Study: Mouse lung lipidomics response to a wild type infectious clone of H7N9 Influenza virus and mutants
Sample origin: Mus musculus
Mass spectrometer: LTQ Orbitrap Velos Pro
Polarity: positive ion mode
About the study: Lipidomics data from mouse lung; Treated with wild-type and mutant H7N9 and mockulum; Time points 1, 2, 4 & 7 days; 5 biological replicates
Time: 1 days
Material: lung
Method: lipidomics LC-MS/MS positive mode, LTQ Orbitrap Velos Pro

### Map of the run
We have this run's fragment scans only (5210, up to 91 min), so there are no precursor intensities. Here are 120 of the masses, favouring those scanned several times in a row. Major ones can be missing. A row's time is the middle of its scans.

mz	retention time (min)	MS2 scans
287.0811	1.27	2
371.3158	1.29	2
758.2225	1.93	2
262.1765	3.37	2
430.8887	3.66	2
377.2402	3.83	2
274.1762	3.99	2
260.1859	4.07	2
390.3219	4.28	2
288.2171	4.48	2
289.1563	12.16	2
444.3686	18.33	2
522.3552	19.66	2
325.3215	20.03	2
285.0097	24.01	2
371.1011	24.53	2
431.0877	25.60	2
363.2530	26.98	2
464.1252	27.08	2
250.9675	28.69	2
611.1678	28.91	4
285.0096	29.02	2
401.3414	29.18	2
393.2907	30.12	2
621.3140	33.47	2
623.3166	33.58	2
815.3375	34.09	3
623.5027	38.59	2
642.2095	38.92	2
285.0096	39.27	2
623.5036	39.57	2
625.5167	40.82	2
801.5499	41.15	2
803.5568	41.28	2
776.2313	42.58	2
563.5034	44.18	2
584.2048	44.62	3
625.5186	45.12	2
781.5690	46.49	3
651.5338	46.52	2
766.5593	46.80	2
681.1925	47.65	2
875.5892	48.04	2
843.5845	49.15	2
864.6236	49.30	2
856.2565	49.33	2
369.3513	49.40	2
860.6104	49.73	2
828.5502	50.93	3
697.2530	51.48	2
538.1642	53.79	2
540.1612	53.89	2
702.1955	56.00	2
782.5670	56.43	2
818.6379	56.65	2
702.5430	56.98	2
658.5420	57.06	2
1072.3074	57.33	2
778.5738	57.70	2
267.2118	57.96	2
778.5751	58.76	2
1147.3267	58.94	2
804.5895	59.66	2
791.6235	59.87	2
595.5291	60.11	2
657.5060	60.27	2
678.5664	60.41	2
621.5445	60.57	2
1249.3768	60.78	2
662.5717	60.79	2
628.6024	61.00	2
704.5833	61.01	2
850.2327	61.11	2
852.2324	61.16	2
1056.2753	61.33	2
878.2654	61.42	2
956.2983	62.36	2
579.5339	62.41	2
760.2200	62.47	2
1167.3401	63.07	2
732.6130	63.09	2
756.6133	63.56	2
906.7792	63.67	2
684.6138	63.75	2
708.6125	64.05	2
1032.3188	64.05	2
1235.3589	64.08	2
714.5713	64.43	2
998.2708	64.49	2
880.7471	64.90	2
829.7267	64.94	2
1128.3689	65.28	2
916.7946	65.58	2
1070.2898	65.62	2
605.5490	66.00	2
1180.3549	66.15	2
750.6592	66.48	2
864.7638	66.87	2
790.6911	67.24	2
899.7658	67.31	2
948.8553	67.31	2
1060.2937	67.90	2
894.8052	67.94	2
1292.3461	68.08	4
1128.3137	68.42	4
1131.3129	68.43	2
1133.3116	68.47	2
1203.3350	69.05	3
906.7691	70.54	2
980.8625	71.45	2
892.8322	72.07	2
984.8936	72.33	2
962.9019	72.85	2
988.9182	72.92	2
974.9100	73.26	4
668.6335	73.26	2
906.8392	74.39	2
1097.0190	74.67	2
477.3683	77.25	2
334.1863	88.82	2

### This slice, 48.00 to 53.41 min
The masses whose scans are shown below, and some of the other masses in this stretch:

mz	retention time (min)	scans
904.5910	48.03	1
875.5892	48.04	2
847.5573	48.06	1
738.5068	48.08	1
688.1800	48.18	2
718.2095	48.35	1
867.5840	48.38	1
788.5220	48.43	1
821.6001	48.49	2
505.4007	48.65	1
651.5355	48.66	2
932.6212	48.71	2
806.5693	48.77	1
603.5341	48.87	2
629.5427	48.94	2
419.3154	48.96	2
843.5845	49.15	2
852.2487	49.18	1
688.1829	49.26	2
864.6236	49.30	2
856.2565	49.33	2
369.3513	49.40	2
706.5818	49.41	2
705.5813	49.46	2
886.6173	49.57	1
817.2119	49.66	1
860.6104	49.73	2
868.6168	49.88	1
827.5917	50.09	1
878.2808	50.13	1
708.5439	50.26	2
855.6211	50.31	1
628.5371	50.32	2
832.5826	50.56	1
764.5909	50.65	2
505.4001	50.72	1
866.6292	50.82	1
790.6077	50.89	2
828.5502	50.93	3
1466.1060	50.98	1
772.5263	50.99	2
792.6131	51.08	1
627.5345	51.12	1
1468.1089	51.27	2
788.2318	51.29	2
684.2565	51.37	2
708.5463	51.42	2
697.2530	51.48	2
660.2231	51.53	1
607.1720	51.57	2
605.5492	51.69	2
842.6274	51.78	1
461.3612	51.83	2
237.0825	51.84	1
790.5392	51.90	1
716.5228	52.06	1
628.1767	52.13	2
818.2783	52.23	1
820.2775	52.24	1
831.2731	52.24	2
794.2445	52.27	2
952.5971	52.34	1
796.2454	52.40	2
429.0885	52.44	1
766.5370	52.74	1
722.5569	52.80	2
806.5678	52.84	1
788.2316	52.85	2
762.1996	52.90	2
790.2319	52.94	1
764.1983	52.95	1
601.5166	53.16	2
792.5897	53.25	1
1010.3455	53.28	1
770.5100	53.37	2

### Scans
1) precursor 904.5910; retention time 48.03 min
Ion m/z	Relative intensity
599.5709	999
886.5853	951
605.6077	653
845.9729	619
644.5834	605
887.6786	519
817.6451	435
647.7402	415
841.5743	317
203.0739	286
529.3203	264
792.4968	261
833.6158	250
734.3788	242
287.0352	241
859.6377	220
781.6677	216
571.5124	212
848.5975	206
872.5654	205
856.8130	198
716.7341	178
Best ion formula, uncertain: C47H87NO13P+. This scan alone may not settle the call.

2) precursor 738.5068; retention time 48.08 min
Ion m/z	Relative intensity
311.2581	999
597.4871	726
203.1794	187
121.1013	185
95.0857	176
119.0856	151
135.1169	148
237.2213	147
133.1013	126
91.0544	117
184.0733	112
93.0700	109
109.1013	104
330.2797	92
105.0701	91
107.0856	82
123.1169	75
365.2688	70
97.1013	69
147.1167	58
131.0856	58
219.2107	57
The ion is C41H73NO8P+. Confidence 1.00. Likely class: Glycerophospholipids.
Peak assignments: 91.0544 C7H7+; 93.0700 C7H9+; 95.0857 C7H11+; 97.1013 C7H13+; 105.0701 C8H9+; 107.0856 C8H11+; 109.1013 C8H13+; 119.0856 C9H11+; 121.1013 C9H13+; 123.1169 C9H15+; 131.0856 C10H11+; 133.1013 C10H13+; 135.1169 C10H15+; 147.1167 C11H15+; 184.0733 C5H15NO4P+; 203.1794 C15H23+; 219.2107 C16H27+; 237.2213 C16H29O+; 311.2581 C19H35O3+; 330.2797 C22H36NO+; 365.2688 C22H37O4+

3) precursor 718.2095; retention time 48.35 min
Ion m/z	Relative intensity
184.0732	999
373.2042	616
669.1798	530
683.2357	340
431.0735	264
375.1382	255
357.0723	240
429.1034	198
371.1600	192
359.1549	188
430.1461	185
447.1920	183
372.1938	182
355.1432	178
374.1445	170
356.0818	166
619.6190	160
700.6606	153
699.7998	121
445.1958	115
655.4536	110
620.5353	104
Ranked ion formulas (unconfirmed): C32H36N3O16+, score 0.08.

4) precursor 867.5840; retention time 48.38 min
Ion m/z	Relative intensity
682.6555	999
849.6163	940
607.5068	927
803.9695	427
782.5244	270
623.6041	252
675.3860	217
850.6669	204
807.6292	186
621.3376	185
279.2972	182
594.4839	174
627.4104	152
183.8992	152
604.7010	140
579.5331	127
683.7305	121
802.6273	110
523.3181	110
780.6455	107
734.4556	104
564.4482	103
Best ion formula, uncertain: C46H84NaO13+. This ion alone may not settle the call. Much of the strong signal is not assigned to this ion.

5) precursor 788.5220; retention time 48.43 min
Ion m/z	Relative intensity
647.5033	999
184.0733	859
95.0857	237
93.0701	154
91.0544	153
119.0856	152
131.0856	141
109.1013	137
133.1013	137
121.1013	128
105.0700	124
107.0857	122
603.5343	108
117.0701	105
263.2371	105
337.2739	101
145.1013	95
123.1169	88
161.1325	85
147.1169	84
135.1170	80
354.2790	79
The ion is C45H75NO8P+. Confidence 1.00. Likely class: Glycerophospholipids.
Peak assignments: 91.0544 C7H7+; 93.0701 C7H9+; 95.0857 C7H11+; 105.0700 C8H9+; 107.0857 C8H11+; 109.1013 C8H13+; 117.0701 C9H9+; 119.0856 C9H11+; 121.1013 C9H13+; 123.1169 C9H15+; 131.0856 C10H11+; 133.1013 C10H13+; 135.1170 C10H15+; 145.1013 C11H13+; 147.1169 C11H15+; 161.1325 C12H17+; 184.0733 C5H15NO4P+; 263.2371 C18H31O+; 337.2739 C21H37O3+; 603.5343 C39H71O4+; 647.5033 C43H67O4+

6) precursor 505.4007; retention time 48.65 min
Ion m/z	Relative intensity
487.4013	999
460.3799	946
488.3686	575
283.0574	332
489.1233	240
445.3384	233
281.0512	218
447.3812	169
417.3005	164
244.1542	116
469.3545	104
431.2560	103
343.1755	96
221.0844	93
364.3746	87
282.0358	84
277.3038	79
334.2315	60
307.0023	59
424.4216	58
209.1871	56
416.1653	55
Mass differences fit CH3NO to 460.3799.

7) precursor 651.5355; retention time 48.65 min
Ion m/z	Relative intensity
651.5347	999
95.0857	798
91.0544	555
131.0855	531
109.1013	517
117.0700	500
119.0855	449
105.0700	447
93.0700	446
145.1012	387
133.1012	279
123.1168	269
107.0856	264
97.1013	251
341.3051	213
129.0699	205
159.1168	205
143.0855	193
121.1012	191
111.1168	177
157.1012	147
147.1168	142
C43H71O4+; most likely C43H72O5 as [M+H-H2O]+. No structure assigned. Confidence 0.95. Likely class: Glycerolipids.
Peak assignments: 91.0544 C7H7+; 93.0700 C7H9+; 95.0857 C7H11+; 97.1013 C7H13+; 105.0700 C8H9+; 107.0856 C8H11+; 109.1013 C8H13+; 111.1168 C8H15+; 117.0700 C9H9+; 119.0855 C9H11+; 121.1012 C9H13+; 123.1168 C9H15+; 129.0699 C10H9+; 131.0855 C10H11+; 133.1012 C10H13+; 143.0855 C11H11+; 145.1012 C11H13+; 147.1168 C11H15+; 157.1012 C12H13+; 159.1168 C12H15+; 341.3051 C21H41O3+; 651.5347 C43H71O4+ precursor

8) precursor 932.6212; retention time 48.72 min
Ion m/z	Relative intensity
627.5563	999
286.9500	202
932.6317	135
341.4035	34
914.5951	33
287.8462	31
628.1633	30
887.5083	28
Tentatively the lipid PI 40:4 (C49H87O13P, [M+NH4]+). Confidence 0.61.
Peak assignments: 627.5563 C38H75O6+; 932.6317 C49H91NO13P+ precursor

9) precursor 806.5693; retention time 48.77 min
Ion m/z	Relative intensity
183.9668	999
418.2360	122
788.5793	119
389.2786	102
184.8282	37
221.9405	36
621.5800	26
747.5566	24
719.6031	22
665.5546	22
Best ion formula, uncertain: C46H81NO8P+. This ion alone may not settle the call. Much of the strong signal is not assigned to this ion.

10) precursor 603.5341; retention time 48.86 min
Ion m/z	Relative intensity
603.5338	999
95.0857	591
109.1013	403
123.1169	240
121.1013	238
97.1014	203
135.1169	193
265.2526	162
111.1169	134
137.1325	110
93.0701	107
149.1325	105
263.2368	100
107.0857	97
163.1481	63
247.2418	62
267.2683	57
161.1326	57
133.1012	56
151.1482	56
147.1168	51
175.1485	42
C39H71O4+; most likely C39H72O5 as [M+H-H2O]+. No structure assigned. Confidence 0.92. Likely class: Glycerolipids.
Peak assignments: 93.0701 C7H9+; 95.0857 C7H11+; 97.1014 C7H13+; 107.0857 C8H11+; 109.1013 C8H13+; 111.1169 C8H15+; 121.1013 C9H13+; 123.1169 C9H15+; 133.1012 C10H13+; 135.1169 C10H15+; 137.1325 C10H17+; 147.1168 C11H15+; 149.1325 C11H17+; 151.1482 C11H19+; 161.1326 C12H17+; 163.1481 C12H19+; 175.1485 C13H19+; 247.2418 C18H31+; 263.2368 C18H31O+; 265.2526 C18H33O+; 267.2683 C18H35O+; 603.5338 C39H71O4+ precursor

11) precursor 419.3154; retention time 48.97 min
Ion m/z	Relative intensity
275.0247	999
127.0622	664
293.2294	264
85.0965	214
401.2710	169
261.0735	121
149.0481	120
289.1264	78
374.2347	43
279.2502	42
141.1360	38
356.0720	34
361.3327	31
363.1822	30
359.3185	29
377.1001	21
The ion is C26H43O4+. This scan alone may not settle the call. Much of the strong signal is not assigned to this ion.

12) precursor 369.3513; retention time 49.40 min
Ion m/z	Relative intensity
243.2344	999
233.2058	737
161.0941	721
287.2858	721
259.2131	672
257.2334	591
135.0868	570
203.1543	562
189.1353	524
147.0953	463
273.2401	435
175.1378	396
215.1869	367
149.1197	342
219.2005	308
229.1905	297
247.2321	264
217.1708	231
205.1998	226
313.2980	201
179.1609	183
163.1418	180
The ion is C27H45+. This scan alone may not settle the call. Much of the strong signal is not assigned to this ion.

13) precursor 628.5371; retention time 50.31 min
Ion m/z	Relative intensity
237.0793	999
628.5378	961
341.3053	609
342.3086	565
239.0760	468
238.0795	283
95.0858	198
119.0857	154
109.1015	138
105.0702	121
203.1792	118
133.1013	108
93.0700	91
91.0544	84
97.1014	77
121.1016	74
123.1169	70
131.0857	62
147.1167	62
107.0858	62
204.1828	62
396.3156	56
Small ions: 147.1167 C11H15+, 133.1013 C10H13+, 131.0857 C10H11+, 123.1169 C9H15+, 121.1016 C9H13+, 119.0857 C9H11+, 109.1015 C8H13+, 107.0858 C8H11+, 105.0702 C8H9+, 97.1014 C7H13+, 95.0858 C7H11+, 93.0700 C7H9+, 91.0544 C7H7+.

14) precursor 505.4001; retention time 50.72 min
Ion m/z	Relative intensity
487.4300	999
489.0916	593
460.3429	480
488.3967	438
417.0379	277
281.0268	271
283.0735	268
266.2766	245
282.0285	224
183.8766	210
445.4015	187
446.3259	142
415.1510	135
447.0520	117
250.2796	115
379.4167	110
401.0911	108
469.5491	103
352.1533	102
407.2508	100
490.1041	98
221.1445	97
Mass differences fit C2H7N to 460.3429, C3H9N to 446.3259.

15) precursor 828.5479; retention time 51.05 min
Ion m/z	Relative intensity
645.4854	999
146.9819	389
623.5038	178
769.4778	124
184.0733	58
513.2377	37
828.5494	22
C46H80NNaO8P+; most likely C46H80NO8P as [M+Na]+. No structure assigned. Confidence 0.98. Likely class: Glycerophospholipids.
Peak assignments: 146.9819 C2H5NaO4P+; 769.4778 C43H71NaO8P+ (loss of C3H9N); 828.5494 C46H80NNaO8P+ precursor

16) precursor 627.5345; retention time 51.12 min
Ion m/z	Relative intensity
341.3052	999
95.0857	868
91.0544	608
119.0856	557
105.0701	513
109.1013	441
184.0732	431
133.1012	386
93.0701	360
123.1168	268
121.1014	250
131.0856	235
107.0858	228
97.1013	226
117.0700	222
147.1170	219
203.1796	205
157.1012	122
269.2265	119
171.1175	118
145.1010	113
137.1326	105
Ranked ion formulas (unconfirmed): C41H71O4+, score 0.86. If right, neutral C41H70O4, [M+H]+. Under C41H71O4+: assigned product ions: 341.3052 C21H41O3+, 269.2265 C20H29+, 203.1796 C15H23+, 171.1175 C13H15+, 157.1012 C12H13+, 147.1170 C11H15+, 145.1010 C11H13+, 137.1326 C10H17+, 133.1012 C10H13+, 131.0856 C10H11+, 123.1168 C9H15+, 121.1014 C9H13+, 119.0856 C9H11+, 117.0700 C9H9+, 109.1013 C8H13+, 107.0858 C8H11+, 105.0701 C8H9+, 97.1013 C7H13+, 95.0857 C7H11+, 93.0701 C7H9+, 91.0544 C7H7+.

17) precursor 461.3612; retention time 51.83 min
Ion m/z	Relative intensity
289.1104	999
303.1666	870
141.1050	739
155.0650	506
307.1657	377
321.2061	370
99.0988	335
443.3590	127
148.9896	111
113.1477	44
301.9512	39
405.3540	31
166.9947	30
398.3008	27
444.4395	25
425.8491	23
Best ion formula, uncertain: C29H49O4+. This scan alone may not settle the call. Much of the strong signal is not assigned to this ion.

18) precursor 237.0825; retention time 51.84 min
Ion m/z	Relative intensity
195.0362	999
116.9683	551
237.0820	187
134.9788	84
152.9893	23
Likely inorganic or metal-containing ion. Confidence 0.93.

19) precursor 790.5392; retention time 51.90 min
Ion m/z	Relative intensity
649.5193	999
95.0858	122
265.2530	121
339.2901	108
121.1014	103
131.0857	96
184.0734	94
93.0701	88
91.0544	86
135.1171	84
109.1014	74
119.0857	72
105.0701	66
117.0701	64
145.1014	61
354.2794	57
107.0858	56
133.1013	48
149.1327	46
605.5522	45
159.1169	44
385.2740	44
The ion is C45H77NO8P+. Confidence 1.00. Likely class: Glycerophospholipids.
Peak assignments: 91.0544 C7H7+; 93.0701 C7H9+; 95.0858 C7H11+; 105.0701 C8H9+; 107.0858 C8H11+; 109.1014 C8H13+; 117.0701 C9H9+; 119.0857 C9H11+; 121.1014 C9H13+; 131.0857 C10H11+; 133.1013 C10H13+; 135.1171 C10H15+; 145.1014 C11H13+; 149.1327 C11H17+; 159.1169 C12H15+; 184.0734 C5H15NO4P+; 265.2530 C18H33O+; 339.2901 C21H39O3+; 354.2794 C24H36NO+; 385.2740 C25H37O3+; 605.5522 C39H73O4+; 649.5193 C43H69O4+

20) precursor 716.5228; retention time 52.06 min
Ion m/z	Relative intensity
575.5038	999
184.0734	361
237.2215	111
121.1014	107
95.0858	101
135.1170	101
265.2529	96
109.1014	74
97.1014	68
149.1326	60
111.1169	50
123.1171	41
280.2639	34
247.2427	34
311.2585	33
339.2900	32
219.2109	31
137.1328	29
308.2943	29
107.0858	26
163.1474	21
The ion is C39H75NO8P+. Confidence 1.00. Likely class: Glycerophospholipids.
Peak assignments: 95.0858 C7H11+; 97.1014 C7H13+; 109.1014 C8H13+; 111.1169 C8H15+; 121.1014 C9H13+; 123.1171 C9H15+; 135.1170 C10H15+; 149.1326 C11H17+; 184.0734 C5H15NO4P+; 237.2215 C16H29O+; 265.2529 C18H33O+; 575.5038 C37H67O4+

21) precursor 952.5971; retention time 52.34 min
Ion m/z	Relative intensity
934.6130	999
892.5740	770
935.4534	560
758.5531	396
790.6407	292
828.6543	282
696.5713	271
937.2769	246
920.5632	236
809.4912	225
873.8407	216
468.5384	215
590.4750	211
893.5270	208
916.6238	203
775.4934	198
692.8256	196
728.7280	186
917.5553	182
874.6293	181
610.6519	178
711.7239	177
Mass differences fit HCl to 916.6238, C3H9N to 893.5270.

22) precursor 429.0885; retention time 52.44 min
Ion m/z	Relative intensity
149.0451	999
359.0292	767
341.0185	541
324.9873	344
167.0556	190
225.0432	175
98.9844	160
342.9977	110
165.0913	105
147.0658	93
Likely siloxane background ion. Confidence 0.95.

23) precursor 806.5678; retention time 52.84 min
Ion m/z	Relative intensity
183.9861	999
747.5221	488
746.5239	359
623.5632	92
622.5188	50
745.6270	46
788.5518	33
Best ion formula, uncertain: C46H81NO8P+. This scan alone may not settle the call.

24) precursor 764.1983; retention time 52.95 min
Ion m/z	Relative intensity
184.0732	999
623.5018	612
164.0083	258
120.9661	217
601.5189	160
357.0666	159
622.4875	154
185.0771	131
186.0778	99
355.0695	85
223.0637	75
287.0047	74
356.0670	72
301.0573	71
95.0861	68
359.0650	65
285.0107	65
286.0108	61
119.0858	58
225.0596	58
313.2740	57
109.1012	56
Small ions: 119.0858 C9H11+, 109.1012 C8H13+, 95.0861 C7H11+.

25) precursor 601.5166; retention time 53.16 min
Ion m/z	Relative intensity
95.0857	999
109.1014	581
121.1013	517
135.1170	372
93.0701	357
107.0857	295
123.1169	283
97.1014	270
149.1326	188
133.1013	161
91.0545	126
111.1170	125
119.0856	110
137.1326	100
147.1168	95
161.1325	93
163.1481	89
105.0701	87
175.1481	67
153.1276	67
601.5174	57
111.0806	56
C39H69O4+; most likely C39H70O5 as [M+H-H2O]+. No structure assigned. Confidence 0.83.
Peak assignments: 91.0545 C7H7+; 93.0701 C7H9+; 95.0857 C7H11+; 97.1014 C7H13+; 105.0701 C8H9+; 107.0857 C8H11+; 109.1014 C8H13+; 111.0806 C7H11O+; 111.1170 C8H15+; 119.0856 C9H11+; 121.1013 C9H13+; 123.1169 C9H15+; 133.1013 C10H13+; 135.1170 C10H15+; 137.1326 C10H17+; 147.1168 C11H15+; 149.1326 C11H17+; 153.1276 C10H17O+; 161.1325 C12H17+; 163.1481 C12H19+; 175.1481 C13H19+; 601.5174 C39H69O4+ precursor

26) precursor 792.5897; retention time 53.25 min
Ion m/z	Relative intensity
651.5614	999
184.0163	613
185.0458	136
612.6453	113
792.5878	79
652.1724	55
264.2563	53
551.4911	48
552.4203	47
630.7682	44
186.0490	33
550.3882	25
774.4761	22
Best ion formula, uncertain: C46H83NO7P+. Confidence 0.81. Likely class: Glycerophospholipids.
Peak assignments: 184.0163 C7H7NO3P+; 552.4203 C32H59NO4P+; 612.6453 C43H82N+; 792.5878 C46H83NO7P+ precursor

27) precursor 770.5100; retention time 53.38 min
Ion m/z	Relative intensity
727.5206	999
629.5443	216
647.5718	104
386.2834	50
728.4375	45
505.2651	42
Best ion formula, uncertain: C45H73NO7P+. Much of the strong signal is not assigned to this ion.

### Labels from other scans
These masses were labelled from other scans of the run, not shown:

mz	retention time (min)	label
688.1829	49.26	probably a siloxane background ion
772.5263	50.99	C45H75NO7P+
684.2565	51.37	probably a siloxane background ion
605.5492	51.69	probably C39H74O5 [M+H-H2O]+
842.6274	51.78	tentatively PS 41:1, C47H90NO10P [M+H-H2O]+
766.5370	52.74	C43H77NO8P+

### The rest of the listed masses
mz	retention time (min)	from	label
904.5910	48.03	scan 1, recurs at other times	tentatively C47H87NO13P+ (perhaps background, or a peak's tail)
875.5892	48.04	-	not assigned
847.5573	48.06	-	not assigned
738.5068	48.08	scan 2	C41H73NO8P+
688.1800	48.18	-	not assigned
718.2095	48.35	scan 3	not assigned
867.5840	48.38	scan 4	tentatively C46H84NaO13+ (the spectrum may be mixed)
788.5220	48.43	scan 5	C45H75NO8P+
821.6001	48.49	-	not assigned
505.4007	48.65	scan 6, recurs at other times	not assigned (perhaps background, or a peak's tail)
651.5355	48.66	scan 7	probably C43H72O5 [M+H-H2O]+
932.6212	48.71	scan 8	tentatively PI 40:4, C49H87O13P [M+NH4]+
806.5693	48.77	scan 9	tentatively C46H81NO8P+ (the spectrum may be mixed)
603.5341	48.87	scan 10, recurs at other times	probably C39H72O5 [M+H-H2O]+ (perhaps background, or a peak's tail)
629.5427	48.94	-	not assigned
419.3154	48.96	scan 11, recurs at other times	probably C26H43O4+ (the spectrum may be mixed) (perhaps background, or a peak's tail)
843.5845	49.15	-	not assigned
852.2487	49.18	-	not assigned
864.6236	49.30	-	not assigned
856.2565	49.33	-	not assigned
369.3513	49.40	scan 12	probably C27H45+ (the spectrum may be mixed)
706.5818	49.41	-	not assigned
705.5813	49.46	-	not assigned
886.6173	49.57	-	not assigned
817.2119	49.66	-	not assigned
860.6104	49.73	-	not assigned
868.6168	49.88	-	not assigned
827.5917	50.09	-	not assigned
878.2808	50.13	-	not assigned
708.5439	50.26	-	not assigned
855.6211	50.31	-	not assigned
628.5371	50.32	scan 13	not assigned
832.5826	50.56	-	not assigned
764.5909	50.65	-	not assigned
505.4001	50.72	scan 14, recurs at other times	not assigned (perhaps background, or a peak's tail)
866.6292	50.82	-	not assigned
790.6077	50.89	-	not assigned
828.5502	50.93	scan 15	probably C46H80NO8P [M+Na]+
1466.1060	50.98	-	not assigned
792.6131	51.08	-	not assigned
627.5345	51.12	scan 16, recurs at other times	not assigned (perhaps background, or a peak's tail)
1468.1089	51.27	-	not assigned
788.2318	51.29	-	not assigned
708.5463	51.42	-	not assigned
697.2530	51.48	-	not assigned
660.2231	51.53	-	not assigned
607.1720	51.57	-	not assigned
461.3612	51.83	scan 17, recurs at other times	tentatively C29H49O4+ (the spectrum may be mixed) (perhaps background, or a peak's tail)
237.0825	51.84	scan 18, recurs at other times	probably an inorganic or metal-containing ion (perhaps background, or a peak's tail)
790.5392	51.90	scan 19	C45H77NO8P+
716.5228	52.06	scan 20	C39H75NO8P+
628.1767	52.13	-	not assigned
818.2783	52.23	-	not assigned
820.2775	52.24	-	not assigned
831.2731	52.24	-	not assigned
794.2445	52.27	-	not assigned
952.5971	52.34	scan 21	not assigned
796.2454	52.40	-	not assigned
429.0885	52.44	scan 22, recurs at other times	probably a siloxane background ion (perhaps background, or a peak's tail)
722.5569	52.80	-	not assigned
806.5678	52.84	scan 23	tentatively C46H81NO8P+
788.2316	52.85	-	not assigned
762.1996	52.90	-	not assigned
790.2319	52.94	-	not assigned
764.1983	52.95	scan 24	not assigned
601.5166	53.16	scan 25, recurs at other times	probably C39H70O5 [M+H-H2O]+ (perhaps background, or a peak's tail)
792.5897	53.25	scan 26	tentatively C46H83NO7P+
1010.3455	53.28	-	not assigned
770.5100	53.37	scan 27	tentatively C45H73NO7P+ (the spectrum may be mixed)